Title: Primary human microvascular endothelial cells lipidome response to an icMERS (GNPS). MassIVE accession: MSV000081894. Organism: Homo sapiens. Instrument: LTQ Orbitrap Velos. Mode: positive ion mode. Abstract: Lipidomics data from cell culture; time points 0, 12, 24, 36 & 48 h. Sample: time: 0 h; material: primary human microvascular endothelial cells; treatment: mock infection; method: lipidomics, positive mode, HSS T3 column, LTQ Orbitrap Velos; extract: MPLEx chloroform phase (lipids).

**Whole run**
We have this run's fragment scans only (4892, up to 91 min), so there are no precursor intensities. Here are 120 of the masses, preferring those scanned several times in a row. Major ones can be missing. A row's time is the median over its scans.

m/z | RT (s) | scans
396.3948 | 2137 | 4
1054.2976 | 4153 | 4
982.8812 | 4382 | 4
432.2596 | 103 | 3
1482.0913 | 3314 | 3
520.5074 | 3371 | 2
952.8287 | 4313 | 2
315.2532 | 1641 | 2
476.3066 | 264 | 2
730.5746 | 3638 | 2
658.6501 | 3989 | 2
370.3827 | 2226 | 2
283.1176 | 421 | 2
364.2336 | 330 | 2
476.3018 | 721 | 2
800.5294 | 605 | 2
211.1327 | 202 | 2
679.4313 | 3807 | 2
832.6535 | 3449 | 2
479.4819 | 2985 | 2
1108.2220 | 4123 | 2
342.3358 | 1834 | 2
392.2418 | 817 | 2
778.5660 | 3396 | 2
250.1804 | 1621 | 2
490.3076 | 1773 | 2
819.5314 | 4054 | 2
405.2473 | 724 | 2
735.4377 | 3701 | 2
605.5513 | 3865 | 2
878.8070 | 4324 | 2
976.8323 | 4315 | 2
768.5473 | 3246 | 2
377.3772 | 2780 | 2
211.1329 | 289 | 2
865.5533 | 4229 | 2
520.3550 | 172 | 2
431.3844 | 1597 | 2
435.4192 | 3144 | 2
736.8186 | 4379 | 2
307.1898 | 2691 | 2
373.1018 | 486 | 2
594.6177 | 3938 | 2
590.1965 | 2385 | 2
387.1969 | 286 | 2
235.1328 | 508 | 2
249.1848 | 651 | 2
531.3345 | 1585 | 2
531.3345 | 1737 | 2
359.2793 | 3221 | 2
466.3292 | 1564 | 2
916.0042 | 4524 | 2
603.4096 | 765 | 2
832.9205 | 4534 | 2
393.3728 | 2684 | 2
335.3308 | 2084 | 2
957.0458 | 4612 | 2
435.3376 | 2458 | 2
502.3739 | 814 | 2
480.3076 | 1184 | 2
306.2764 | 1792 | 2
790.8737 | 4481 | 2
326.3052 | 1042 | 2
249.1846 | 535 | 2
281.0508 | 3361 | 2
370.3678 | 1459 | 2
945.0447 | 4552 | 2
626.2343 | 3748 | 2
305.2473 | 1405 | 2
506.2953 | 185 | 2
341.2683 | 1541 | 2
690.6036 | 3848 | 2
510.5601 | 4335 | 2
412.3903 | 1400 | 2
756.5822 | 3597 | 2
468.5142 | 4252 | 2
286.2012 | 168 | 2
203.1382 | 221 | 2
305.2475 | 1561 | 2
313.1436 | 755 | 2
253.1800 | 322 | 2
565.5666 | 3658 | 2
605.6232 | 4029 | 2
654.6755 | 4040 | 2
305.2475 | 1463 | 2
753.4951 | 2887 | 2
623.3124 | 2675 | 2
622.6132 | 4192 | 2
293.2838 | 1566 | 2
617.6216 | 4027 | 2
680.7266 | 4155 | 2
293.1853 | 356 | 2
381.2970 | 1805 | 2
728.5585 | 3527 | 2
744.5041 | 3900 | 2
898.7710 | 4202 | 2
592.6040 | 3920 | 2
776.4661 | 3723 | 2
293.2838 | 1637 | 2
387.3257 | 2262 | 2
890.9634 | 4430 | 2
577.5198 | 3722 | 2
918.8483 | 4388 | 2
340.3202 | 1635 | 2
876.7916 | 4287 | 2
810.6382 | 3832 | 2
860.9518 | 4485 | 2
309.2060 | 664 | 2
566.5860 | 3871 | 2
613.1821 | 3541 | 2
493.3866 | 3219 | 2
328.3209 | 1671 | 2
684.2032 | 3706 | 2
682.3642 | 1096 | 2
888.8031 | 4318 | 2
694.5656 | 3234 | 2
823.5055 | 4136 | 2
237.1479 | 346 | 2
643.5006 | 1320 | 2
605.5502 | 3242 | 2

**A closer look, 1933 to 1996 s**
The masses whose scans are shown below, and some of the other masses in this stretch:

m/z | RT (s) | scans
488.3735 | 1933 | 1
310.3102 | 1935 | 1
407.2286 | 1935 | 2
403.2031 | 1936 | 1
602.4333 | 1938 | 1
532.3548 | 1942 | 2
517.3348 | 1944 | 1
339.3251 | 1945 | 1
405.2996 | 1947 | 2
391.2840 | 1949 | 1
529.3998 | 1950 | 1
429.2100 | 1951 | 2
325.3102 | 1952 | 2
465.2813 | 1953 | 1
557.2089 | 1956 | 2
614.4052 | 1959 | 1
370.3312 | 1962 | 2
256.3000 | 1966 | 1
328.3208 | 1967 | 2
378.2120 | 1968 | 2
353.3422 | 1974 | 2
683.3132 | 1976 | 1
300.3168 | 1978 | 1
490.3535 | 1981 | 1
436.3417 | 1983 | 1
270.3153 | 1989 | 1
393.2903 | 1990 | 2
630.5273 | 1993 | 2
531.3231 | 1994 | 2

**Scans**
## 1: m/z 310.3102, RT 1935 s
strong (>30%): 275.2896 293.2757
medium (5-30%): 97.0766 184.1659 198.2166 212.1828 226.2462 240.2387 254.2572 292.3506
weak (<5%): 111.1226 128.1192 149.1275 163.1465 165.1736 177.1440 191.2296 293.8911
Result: Composition C20H40NO+; not identified further. This scan alone may not settle the call. Some main peaks are unassigned, so the spectrum may be mixed.

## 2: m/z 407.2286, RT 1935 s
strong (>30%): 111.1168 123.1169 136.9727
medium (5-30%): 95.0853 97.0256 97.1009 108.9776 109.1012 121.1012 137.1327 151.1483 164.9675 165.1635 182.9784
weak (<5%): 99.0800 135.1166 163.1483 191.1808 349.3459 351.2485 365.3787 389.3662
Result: Likely formula C20H38O4S2 ([M+H]+, ion C20H39O4S2+).
Assigned peaks:
- m/z 95.0853 C7H11+
- m/z 97.1009 C7H13+
- m/z 108.9776 C2H5OS2+
- m/z 109.1012 C8H13+
- m/z 111.1168 C8H15+
- m/z 121.1012 C9H13+
- m/z 123.1169 C9H15+
- m/z 136.9727 C3H5O2S2+
- m/z 137.1327 C10H17+
- m/z 151.1483 C11H19+
- m/z 163.1483 C12H19+
- m/z 164.9675 C4H5O3S2+
- m/z 165.1635 C12H21+
- m/z 182.9784 C4H7O4S2+

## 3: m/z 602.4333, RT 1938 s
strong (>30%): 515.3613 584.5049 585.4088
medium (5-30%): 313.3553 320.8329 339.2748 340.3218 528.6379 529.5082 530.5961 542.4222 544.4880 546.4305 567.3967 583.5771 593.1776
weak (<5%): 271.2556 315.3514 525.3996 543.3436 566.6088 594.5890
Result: Precursor loses NH3 to 585.4088, H2O + NH3 to 567.3967. No confident formula. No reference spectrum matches.

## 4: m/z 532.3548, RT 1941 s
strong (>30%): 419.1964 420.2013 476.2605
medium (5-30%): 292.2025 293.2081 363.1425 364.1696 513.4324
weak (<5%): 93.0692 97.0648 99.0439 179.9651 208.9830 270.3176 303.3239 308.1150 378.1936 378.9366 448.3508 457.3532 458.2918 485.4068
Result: Ion formula probably C31H51NO4P+. Another ion of the same compound would help confirm this.

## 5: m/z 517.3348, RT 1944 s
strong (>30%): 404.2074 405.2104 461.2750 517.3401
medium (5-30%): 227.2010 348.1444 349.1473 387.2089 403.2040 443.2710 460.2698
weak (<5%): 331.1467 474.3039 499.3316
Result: Ion formula probably C31H48O4P+. The selected precursor is its M+2 isotope peak.

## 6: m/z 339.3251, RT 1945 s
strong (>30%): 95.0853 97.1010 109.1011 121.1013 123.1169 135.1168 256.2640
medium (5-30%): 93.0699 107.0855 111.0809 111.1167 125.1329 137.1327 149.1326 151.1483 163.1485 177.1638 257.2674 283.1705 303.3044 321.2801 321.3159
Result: Likely formula C22H42O2 ([M+H]+, ion C22H43O2+).
Assigned peaks:
- m/z 93.0699 C7H9+
- m/z 95.0853 C7H11+
- m/z 97.1010 C7H13+
- m/z 107.0855 C8H11+
- m/z 109.1011 C8H13+
- m/z 111.0809 C7H11O+
- m/z 111.1167 C8H15+
- m/z 121.1013 C9H13+
- m/z 123.1169 C9H15+
- m/z 125.1329 C9H17+
- m/z 135.1168 C10H15+
- m/z 137.1327 C10H17+
- m/z 149.1326 C11H17+
- m/z 151.1483 C11H19+ (loss of C11H24O2)
- m/z 163.1485 C12H19+
- m/z 177.1638 C13H21+
- m/z 303.3044 C22H39+ (loss of 2 H2O)
- m/z 321.3159 C22H41O+ (loss of H2O)

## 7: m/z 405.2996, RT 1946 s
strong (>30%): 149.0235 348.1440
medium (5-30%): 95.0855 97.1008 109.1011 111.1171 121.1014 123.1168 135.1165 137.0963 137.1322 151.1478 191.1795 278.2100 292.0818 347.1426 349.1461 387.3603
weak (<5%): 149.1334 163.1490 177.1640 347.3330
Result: Ion formula probably C25H41O4+. This scan alone may not settle the call.
Assigned peaks:
- m/z 95.0855 C7H11+
- m/z 97.1008 C7H13+
- m/z 109.1011 C8H13+
- m/z 111.1171 C8H15+
- m/z 121.1014 C9H13+
- m/z 123.1168 C9H15+
- m/z 135.1165 C10H15+
- m/z 137.0963 C9H13O+
- m/z 137.1322 C10H17+
- m/z 149.0235 C8H5O3+
- m/z 149.1334 C11H17+
- m/z 151.1478 C11H19+
- m/z 163.1490 C12H19+
- m/z 177.1640 C13H21+
- m/z 191.1795 C14H23+

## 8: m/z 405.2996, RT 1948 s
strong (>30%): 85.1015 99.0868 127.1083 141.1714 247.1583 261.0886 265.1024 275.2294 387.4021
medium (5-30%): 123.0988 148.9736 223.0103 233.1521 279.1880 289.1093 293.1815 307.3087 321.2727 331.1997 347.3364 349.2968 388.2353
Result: Composition C25H41O4+; not identified further. This scan alone may not settle the call. Some main peaks are unassigned, so the spectrum may be mixed.

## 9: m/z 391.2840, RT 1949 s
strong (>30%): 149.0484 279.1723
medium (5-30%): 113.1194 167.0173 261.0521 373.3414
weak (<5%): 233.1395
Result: Likely siloxane background ion.

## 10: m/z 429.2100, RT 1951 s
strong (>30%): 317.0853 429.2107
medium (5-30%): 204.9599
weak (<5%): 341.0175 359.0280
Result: Ion formula probably C20H38NaO4S2+. Another ion of the same compound would help confirm this.
Assigned peaks:
- m/z 204.9599 C4H6NaO4S2+
- m/z 317.0853 C12H22NaO4S2+ (loss of C8H16)
- m/z 429.2107 precursor

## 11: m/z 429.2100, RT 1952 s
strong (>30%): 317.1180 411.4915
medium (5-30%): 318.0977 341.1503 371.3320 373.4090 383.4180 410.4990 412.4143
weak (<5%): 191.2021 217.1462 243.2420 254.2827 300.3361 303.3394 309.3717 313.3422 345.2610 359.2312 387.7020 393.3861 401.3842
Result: Ion formula probably C20H38NaO4S2+. Another ion of the same compound would help confirm this. Some main peaks are unassigned, so the spectrum may be mixed.

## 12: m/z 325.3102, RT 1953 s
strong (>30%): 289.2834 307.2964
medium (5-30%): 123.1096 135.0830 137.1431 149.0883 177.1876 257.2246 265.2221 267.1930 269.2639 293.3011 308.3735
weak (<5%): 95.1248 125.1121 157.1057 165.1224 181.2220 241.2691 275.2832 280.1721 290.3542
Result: Ion formula probably C21H41O2+.

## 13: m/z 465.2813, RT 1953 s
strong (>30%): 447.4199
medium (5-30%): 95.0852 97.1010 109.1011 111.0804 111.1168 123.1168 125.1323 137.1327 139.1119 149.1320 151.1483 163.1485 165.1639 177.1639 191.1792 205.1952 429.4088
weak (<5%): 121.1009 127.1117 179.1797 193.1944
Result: By mass alone: 165.1639 C12H21+, 163.1485 C12H19+, 151.1483 C11H19+, 149.1320 C11H17+, 139.1119 C9H15O+, 137.1327 C10H17+, 125.1323 C9H17+, 123.1168 C9H15+, 111.1168 C8H15+, 111.0804 C7H11O+, 109.1011 C8H13+, 97.1010 C7H13+, 95.0852 C7H11+. No confident formula. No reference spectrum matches.

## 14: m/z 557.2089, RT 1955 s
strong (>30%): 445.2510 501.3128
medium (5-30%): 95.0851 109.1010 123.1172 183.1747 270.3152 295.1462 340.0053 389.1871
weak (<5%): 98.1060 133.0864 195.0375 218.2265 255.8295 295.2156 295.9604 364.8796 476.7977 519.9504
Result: By mass alone: 123.1172 C9H15+, 109.1010 C8H13+, 95.0851 C7H11+. No confident formula. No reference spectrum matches.

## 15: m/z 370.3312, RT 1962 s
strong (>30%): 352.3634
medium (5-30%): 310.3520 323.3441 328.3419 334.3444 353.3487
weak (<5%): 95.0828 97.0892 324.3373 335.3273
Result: Ion formula probably C22H44NO3+. This scan alone may not settle the call. Some main peaks are unassigned, so the spectrum may be mixed.

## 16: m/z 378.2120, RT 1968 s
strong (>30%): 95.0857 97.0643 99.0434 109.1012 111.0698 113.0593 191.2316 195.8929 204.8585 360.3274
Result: Ion formula probably C17H32NO8+. This spectrum alone may not be enough to confirm it.
Candidates for C17H28O8 [M+NH4]+, with the chance of each:
- C(OCC(COCC1CO1)(COCC1CO1)COCC1CO1)C1CO1: 20%
- CCC(=O)OCC(COC(=O)CC)(COC(=O)CC)COC(=O)CC: 3%
- not listed: 77%
Assigned peaks:
- m/z 95.0857 C7H11+
- m/z 97.0643 C6H9O+
- m/z 99.0434 C5H7O2+
- m/z 109.1012 C8H13+
- m/z 113.0593 C6H9O2+

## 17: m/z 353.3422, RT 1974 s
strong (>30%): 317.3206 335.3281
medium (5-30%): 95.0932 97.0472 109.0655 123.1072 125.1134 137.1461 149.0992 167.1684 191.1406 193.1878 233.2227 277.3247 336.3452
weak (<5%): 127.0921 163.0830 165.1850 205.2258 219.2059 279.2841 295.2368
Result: Composition C23H45O2+; not identified further. This scan alone may not settle the call.

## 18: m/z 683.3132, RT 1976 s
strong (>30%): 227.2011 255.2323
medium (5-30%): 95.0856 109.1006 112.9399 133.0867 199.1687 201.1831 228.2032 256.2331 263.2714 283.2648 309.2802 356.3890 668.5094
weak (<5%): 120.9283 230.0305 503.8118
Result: By mass alone: 133.0867 C6H13O3+, 109.1006 C8H13+, 95.0856 C7H11+. No confident formula. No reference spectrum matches.

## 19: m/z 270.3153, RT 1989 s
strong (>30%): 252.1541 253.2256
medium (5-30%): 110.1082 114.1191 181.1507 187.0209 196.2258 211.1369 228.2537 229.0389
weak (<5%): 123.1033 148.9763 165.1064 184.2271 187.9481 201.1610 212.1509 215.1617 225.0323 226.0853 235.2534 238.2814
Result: Ion formula probably C18H40N+. Some main peaks are unassigned, so the spectrum may be mixed.

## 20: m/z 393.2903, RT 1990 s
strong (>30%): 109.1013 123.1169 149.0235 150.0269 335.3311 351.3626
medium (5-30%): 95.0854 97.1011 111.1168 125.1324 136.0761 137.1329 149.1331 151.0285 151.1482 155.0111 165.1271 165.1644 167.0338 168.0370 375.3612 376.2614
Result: By mass alone: 165.1644 C12H21+, 151.1482 C11H19+, 149.1331 C11H17+, 137.1329 C10H17+, 136.0761 C8H10NO+, 125.1324 C9H17+, 123.1169 C9H15+, 111.1168 C8H15+, 109.1013 C8H13+, 97.1011 C7H13+, 95.0854 C7H11+. No confident formula. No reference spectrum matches.

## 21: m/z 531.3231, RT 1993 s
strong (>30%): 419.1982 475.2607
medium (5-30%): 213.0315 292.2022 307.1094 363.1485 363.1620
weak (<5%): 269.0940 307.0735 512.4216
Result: Ion formula probably C31H48O5P+.
Assigned peaks:
- m/z 213.0315 C9H10O4P+
- m/z 307.1094 C16H20O4P+
- m/z 419.1982 C23H32O5P+ (loss of C8H16)
- m/z 475.2607 C27H40O5P+ (loss of C4H8)

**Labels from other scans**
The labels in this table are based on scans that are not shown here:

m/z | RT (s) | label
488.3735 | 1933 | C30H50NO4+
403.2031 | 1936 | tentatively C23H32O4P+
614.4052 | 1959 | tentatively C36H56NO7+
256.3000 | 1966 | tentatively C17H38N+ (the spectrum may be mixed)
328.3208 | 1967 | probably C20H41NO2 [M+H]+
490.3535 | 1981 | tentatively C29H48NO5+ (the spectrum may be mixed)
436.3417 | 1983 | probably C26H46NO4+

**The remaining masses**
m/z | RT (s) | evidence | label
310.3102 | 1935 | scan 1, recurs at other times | probably C20H40NO+ (the spectrum may be mixed) (perhaps background, or a peak's tail)
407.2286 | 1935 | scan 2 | probably C20H38O4S2 [M+H]+
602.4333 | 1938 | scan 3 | unassigned
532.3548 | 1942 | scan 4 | tentatively C31H51NO4P+
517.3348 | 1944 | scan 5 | perhaps an isotope peak of C31H48O4P+
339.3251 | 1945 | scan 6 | probably C22H42O2 [M+H]+
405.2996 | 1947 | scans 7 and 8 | tentatively C25H41O4+
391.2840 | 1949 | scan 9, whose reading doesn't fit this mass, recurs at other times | unassigned (perhaps background, or a peak's tail)
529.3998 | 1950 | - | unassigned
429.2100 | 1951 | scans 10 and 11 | tentatively C20H38NaO4S2+
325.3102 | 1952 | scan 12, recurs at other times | tentatively C21H41O2+ (perhaps background, or a peak's tail)
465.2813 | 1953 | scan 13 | unassigned
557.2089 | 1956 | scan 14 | unassigned
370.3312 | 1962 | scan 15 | tentatively C22H44NO3+ (the spectrum may be mixed)
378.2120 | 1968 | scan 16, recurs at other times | tentatively C17H32NO8+ (perhaps background, or a peak's tail)
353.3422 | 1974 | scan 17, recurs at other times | probably C23H45O2+ (perhaps background, or a peak's tail)
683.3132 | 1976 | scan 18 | unassigned
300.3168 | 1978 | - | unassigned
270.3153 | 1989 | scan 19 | tentatively C18H40N+ (the spectrum may be mixed)
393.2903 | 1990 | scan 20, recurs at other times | unassigned (perhaps background, or a peak's tail)
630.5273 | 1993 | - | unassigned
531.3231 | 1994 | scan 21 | tentatively C31H48O5P+